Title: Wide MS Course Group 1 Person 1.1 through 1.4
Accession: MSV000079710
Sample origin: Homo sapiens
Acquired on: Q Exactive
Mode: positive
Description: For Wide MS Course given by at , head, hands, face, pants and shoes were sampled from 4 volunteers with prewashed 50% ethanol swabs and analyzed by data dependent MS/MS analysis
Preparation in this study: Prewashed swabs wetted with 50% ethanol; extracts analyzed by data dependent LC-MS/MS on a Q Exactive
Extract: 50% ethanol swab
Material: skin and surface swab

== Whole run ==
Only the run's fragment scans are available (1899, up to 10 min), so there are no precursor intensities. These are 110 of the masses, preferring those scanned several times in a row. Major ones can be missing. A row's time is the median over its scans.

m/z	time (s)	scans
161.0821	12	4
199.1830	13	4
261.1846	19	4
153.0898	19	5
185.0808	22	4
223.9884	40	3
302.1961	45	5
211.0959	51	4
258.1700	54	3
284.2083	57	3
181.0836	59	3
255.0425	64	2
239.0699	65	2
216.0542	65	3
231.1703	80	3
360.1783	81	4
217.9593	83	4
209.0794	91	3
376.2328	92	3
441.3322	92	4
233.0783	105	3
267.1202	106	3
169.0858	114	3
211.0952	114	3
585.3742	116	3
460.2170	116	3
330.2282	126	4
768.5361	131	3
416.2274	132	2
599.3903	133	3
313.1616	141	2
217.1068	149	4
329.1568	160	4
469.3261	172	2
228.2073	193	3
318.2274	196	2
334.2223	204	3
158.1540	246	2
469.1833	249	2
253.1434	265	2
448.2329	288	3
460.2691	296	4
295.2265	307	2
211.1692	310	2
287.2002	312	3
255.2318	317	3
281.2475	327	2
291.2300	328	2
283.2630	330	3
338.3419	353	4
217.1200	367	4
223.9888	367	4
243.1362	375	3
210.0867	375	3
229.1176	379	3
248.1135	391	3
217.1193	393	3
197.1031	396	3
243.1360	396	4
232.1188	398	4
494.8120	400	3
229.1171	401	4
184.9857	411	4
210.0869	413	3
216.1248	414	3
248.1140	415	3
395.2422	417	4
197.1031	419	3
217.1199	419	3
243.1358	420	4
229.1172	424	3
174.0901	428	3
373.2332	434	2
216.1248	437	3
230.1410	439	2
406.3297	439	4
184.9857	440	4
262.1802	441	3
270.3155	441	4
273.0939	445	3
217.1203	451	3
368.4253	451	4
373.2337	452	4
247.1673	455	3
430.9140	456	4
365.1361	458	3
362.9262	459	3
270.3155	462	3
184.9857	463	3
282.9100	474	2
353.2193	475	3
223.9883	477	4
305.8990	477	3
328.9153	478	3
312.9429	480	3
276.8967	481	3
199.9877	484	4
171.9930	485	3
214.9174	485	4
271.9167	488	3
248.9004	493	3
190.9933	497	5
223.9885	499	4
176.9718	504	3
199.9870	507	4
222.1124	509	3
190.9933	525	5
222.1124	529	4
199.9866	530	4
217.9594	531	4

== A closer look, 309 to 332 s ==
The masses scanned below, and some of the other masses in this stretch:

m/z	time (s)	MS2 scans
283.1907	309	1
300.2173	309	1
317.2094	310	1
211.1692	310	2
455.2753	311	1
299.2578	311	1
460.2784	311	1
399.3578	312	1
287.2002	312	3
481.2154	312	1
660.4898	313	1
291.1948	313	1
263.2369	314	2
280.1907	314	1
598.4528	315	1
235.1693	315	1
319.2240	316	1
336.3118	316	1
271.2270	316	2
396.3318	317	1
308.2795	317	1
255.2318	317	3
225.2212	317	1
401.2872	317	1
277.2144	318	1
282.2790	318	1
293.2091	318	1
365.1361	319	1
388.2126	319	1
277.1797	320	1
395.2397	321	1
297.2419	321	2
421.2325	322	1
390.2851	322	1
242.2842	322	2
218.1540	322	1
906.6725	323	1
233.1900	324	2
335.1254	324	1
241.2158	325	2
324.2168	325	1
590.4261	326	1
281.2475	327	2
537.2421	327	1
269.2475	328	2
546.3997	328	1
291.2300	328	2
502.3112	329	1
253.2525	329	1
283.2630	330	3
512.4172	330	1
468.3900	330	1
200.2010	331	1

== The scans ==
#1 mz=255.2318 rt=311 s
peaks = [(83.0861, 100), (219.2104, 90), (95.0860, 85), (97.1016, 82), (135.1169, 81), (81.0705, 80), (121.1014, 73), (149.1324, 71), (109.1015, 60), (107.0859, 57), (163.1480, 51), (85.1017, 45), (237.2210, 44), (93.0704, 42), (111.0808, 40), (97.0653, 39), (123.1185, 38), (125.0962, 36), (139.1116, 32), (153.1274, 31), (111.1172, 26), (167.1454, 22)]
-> Ion formula C16H31O2+; adduct and structure open. Class: Fatty Acyls.
Peak formulas, by exact mass: 81.0705 C6H9+; 83.0861 C6H11+; 85.1017 C6H13+; 93.0704 C7H9+; 95.0860 C7H11+; 97.0653 C6H9O+; 97.1016 C7H13+; 107.0859 C8H11+; 109.1015 C8H13+; 111.0808 C7H11O+; 111.1172 C8H15+; 121.1014 C9H13+; 125.0962 C8H13O+; 135.1169 C10H15+; 139.1116 C9H15O+; 153.1274 C10H17O+; 219.2104 C16H27+ loss of 2 H2O; 237.2210 C16H29O+ loss of H2O

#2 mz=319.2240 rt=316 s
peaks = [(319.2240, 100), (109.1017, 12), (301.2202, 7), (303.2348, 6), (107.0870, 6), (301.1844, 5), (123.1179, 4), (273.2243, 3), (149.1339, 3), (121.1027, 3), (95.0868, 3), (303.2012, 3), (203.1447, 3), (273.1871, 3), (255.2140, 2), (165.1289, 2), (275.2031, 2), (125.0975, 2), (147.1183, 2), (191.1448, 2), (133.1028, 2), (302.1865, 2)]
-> Ion formula C18H32NaO3+; adduct and structure open. This ion alone may not settle the call.

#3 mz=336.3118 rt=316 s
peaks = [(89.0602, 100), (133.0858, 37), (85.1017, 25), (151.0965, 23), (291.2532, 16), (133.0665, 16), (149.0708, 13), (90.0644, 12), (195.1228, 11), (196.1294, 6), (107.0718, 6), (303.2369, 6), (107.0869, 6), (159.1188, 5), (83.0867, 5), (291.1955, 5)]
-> [M+NH4]+ of C18H38O4; probably Triethylene Glycol Monododecyl Ether, CCCCCCCCCCCCOCCOCCOCCO or a near isomer.
Peak formulas, by exact mass: 83.0867 C6H11+; 85.1017 C6H13+; 151.0965 C6H15O4+; 291.2532 C16H35O4+ loss of C2H7N
Candidates for C18H38O4 [M+NH4]+, with the chance of each: Triethylene Glycol Monododecyl Ether, CCCCCCCCCCCCOCCOCCOCCO, p=0.30; something else, p=0.70

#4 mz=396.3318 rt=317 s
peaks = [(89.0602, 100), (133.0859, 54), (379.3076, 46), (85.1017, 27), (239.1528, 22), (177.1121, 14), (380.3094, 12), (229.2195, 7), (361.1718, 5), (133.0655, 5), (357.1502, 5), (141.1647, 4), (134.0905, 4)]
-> Tentatively 2-[2-[2-[2-(2-decoxyethoxy)ethoxy]ethoxy]ethoxy]ethanol, CCCCCCCCCCOCCOCCOCCOCCOCCO or a related isomer (C20H42O6, [M+NH4]+). Class: Organooxygen compounds.
Peak formulas, by exact mass: 85.1017 C6H13+; 89.0602 C4H9O2+; 133.0655 C9H9O+; 133.0859 C6H13O3+; 141.1647 C10H21+; 177.1121 C8H17O4+; 379.3076 C20H43O6+ loss of NH3

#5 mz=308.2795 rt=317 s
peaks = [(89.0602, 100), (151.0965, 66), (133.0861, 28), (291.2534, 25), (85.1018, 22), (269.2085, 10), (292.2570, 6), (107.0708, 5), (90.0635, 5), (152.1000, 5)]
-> Tentatively 2-[2-(2-decoxyethoxy)ethoxy]ethanol, CCCCCCCCCCOCCOCCOCCO or a related isomer (C16H34O4, [M+NH4]+). Class: Organooxygen compounds.
Peak formulas, by exact mass: 85.1018 C6H13+; 107.0708 C4H11O3+; 151.0965 C6H15O4+; 291.2534 C16H35O4+ loss of NH3

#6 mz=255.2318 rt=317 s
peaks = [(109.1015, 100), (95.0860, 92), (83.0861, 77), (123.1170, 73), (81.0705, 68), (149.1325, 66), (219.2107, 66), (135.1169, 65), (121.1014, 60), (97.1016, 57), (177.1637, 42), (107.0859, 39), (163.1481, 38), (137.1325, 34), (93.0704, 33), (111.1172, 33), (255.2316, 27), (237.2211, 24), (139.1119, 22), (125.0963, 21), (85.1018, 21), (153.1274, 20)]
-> Ion formula C16H31O2+; adduct and structure open.
Peak formulas, by exact mass: 81.0705 C6H9+; 83.0861 C6H11+; 85.1018 C6H13+; 93.0704 C7H9+; 95.0860 C7H11+; 97.1016 C7H13+; 107.0859 C8H11+; 109.1015 C8H13+; 111.1172 C8H15+; 121.1014 C9H13+; 123.1170 C9H15+; 125.0963 C8H13O+; 135.1169 C10H15+; 137.1325 C10H17+; 139.1119 C9H15O+; 153.1274 C10H17O+; 177.1637 C13H21+; 219.2107 C16H27+ loss of 2 H2O; 237.2211 C16H29O+ loss of H2O; 255.2316 C16H31O2+ (precursor)

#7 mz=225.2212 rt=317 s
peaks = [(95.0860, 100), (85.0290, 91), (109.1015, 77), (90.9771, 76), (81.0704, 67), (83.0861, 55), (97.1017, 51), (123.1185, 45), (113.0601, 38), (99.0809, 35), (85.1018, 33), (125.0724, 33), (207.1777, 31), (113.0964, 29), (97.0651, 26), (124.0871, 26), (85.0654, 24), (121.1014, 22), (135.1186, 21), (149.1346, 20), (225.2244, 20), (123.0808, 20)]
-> Likely formula C15H28O ([M+H]+, ion C15H29O+).

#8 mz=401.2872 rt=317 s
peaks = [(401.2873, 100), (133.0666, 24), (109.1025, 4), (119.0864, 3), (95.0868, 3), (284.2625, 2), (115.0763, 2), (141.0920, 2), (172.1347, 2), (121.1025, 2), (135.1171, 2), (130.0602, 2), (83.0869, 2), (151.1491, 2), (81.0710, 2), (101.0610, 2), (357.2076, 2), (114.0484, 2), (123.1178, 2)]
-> Elutes with scan 4, and together they fit one molecule, C20H42O6, as [M+NH4]+ there and [M+Na]+ here. So this ion is probably C20H42NaO6+.

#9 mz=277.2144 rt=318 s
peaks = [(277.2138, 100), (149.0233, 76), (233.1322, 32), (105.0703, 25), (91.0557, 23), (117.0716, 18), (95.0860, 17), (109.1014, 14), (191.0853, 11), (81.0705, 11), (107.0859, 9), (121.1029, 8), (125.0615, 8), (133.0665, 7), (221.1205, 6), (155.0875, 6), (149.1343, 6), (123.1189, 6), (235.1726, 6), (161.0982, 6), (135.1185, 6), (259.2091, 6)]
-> Ion formula C16H30NaO2+; adduct and structure open. This ion alone may not settle the call.

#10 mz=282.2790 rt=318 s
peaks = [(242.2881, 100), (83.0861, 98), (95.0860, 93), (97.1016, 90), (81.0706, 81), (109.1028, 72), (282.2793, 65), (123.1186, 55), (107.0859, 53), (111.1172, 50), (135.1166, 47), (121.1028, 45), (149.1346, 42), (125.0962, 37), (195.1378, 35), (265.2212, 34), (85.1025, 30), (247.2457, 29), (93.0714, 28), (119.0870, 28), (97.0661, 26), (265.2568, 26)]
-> Ion formula C18H36NO+; adduct and structure open. A better scan would help confirm this.

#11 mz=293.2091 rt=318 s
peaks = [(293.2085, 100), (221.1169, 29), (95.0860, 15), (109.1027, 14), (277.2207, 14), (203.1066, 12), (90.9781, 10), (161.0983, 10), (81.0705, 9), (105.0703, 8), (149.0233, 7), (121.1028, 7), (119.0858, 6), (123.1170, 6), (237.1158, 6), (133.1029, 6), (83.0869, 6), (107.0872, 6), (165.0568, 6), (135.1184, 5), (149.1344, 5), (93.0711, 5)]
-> Tentative composition C16H30NaO3+. This ion alone may not settle the call.

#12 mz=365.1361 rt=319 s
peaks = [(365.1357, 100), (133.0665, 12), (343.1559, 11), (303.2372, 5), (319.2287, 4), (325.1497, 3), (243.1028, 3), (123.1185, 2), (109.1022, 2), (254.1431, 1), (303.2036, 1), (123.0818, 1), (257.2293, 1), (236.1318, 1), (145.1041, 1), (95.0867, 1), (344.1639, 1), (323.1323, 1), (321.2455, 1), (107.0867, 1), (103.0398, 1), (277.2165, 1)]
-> Tentative composition C20H22NaO5+. A better scan would help confirm this.

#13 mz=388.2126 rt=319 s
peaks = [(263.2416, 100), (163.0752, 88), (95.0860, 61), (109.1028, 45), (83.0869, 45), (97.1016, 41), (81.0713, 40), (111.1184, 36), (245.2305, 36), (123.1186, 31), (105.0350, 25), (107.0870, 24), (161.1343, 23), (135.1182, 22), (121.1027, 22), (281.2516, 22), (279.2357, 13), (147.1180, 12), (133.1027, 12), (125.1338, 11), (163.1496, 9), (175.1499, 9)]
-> Ion formula C22H30NO5+; adduct and structure open. A better scan would help confirm this.

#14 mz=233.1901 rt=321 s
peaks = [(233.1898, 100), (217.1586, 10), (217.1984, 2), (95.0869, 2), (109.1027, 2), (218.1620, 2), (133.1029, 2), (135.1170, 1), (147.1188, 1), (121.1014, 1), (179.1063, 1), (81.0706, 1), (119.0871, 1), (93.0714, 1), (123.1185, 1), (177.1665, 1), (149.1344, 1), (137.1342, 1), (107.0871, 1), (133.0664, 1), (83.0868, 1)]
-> Ion formula C16H25O+; adduct and structure open. A better scan would help confirm this.
Peak formulas, by exact mass: 81.0706 C6H9+; 121.1014 C9H13+; 135.1170 C10H15+ loss of C6H10O; 217.1586 C15H21O+ loss of CH4; 233.1898 C16H25O+ (precursor)

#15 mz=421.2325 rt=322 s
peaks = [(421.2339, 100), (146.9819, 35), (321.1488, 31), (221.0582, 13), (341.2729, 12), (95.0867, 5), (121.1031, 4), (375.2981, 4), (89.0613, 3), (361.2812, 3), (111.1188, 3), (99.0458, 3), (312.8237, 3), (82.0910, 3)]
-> Tri(butoxyethyl)phosphate, CCCCOCCOP(=O)(OCCOCCCC)OCCOCCCC or a close isomer (C18H39O7P, [M+Na]+).

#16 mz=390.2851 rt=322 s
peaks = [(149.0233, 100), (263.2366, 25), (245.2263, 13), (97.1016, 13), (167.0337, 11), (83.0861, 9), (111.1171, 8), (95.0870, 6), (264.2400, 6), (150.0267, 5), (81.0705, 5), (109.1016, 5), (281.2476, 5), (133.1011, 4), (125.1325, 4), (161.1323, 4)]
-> By mass alone: 111.1171 C8H15+, 109.1016 C8H13+, 97.1016 C7H13+, 83.0861 C6H11+, 81.0705 C6H9+.

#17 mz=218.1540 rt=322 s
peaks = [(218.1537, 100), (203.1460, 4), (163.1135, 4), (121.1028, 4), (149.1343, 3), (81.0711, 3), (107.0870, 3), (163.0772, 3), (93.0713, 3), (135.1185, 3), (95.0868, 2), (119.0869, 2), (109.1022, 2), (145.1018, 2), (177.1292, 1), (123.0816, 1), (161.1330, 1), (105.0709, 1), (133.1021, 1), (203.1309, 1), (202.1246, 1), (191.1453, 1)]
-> Tentative composition C14H20NO+.

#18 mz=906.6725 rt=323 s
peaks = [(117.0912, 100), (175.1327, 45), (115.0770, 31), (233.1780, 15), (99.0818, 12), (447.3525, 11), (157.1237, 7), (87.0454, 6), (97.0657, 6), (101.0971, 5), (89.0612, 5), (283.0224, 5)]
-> By mass alone: 117.0912 C6H13O2+, 97.0657 C6H9O+.

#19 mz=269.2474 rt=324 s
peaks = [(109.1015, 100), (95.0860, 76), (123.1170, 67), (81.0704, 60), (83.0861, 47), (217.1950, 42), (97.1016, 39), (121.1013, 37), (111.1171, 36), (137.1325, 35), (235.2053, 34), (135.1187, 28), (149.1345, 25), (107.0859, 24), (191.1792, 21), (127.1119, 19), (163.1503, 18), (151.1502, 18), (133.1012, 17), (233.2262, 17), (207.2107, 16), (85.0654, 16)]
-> Likely formula C17H32O2 ([M+H]+, ion C17H33O2+).
Peak formulas, by exact mass: 81.0704 C6H9+; 83.0861 C6H11+; 85.0654 C5H9O+; 95.0860 C7H11+; 97.1016 C7H13+; 107.0859 C8H11+; 109.1015 C8H13+; 111.1171 C8H15+; 121.1013 C9H13+; 123.1170 C9H15+; 127.1119 C8H15O+; 133.1012 C10H13+; 137.1325 C10H17+; 191.1792 C14H23+; 207.2107 C15H27+ loss of C2H6O2; 217.1950 C16H25+; 233.2262 C17H29+ loss of 2 H2O; 235.2053 C16H27O+

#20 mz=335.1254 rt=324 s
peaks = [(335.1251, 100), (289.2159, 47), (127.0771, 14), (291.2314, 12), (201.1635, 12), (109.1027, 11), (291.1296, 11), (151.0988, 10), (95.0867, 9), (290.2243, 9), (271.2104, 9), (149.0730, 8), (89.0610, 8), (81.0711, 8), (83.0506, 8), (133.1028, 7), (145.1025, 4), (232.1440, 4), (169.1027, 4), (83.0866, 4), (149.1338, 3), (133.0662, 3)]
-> Ion formula C19H20NaO4+; adduct and structure open. This ion alone may not settle the call.

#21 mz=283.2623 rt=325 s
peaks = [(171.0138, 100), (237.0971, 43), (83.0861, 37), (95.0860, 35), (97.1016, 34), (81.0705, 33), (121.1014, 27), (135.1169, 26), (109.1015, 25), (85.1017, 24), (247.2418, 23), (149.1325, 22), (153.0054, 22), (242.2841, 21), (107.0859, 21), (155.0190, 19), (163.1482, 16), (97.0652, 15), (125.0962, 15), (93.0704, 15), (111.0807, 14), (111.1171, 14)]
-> Ion formula C18H35O2+; adduct and structure open.
Peak formulas, by exact mass: 81.0705 C6H9+; 83.0861 C6H11+; 85.1017 C6H13+; 93.0704 C7H9+; 95.0860 C7H11+; 97.0652 C6H9O+; 97.1016 C7H13+; 107.0859 C8H11+; 109.1015 C8H13+; 111.0807 C7H11O+; 111.1171 C8H15+; 121.1014 C9H13+; 125.0962 C8H13O+; 135.1169 C10H15+; 149.1325 C11H17+; 247.2418 C18H31+ loss of 2 H2O

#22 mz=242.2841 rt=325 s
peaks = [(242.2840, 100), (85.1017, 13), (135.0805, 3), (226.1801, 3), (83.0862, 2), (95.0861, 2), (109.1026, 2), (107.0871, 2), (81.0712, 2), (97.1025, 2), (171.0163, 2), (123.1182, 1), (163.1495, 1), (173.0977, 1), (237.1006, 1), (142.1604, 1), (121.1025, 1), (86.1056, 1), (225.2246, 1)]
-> Ion formula C16H36N+; adduct and structure open. A better scan would help confirm this.

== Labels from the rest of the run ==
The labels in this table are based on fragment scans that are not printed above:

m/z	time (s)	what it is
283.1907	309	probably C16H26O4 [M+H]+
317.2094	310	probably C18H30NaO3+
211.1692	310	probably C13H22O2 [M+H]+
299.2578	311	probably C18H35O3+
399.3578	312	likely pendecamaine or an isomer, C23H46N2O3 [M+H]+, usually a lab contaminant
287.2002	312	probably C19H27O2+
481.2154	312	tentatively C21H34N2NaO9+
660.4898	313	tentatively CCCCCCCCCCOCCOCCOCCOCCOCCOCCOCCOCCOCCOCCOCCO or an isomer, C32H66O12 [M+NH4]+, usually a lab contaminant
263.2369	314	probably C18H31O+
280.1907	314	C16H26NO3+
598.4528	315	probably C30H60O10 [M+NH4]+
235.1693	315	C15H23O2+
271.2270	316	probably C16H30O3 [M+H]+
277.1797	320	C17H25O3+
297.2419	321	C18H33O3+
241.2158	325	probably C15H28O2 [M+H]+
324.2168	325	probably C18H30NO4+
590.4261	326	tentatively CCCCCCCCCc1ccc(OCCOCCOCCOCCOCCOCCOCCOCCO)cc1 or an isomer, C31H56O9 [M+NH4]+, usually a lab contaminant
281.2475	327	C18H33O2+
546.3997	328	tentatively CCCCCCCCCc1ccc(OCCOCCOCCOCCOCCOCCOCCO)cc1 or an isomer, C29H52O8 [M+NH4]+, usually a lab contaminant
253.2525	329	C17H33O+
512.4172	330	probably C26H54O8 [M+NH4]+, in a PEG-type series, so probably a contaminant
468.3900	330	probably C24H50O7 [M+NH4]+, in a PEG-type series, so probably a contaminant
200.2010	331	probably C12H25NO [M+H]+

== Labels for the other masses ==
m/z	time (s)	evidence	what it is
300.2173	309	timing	probably [M+NH4]+ of the molecule that gives 283.1907 (C16H26O4)
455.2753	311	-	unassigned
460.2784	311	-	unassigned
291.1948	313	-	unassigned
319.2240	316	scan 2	probably C18H32NaO3+
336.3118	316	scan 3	likely Triethylene Glycol Monododecyl Ether or an isomer, C18H38O4 [M+NH4]+, usually a lab contaminant
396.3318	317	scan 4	tentatively 2-[2-[2-[2-(2-decoxyethoxy)ethoxy]ethoxy]ethoxy]ethanol or an isomer, C20H42O6 [M+NH4]+, usually a lab contaminant
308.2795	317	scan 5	tentatively 2-[2-(2-decoxyethoxy)ethoxy]ethanol or an isomer, C16H34O4 [M+NH4]+, usually a lab contaminant
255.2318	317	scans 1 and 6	C16H31O2+
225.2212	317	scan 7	probably C15H28O [M+H]+
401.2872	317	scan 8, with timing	probably [M+Na]+ of the molecule that gives 396.3318 (C20H42O6), usually a lab contaminant
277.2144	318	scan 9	probably C16H30NaO2+
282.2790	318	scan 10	probably C18H36NO+
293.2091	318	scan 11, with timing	probably [M+Na]+ of the molecule that gives 271.2270 (C16H30O3)
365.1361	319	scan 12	tentatively C20H22NaO5+
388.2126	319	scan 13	probably C22H30NO5+
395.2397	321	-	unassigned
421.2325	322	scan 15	likely Tri(butoxyethyl)phosphate or an isomer, C18H39O7P [M+Na]+, usually a lab contaminant
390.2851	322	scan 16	unassigned
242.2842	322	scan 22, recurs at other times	probably C16H36N+ (perhaps background, or a peak's tail)
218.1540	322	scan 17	tentatively C14H20NO+
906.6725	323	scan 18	unassigned
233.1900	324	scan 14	probably C16H25O+
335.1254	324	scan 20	probably C19H20NaO4+
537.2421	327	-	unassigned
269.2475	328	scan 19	probably C17H32O2 [M+H]+
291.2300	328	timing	probably [M+Na]+ of the molecule that gives 269.2475 (C17H32O2)
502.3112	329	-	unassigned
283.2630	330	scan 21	C18H35O2+

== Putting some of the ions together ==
- At 309 s, 2 masses probably come from one molecule, C16H26O4: 283.1907 [M+H]+ and 300.2173 [M+NH4]+.
- At 316 s, 2 masses probably come from one molecule, C16H30O3: 271.2270 [M+H]+ and 293.2091 [M+Na]+.
- At 317 s, 2 masses probably come from one molecule, tentatively 2-[2-[2-[2-(2-decoxyethoxy)ethoxy]ethoxy]ethoxy]ethanol or an isomer (C20H42O6), usually a lab contaminant: 396.3318 [M+NH4]+ and 401.2872 [M+Na]+.
- At 328 s, 2 masses probably come from one molecule, C17H32O2: 269.2475 [M+H]+ and 291.2300 [M+Na]+.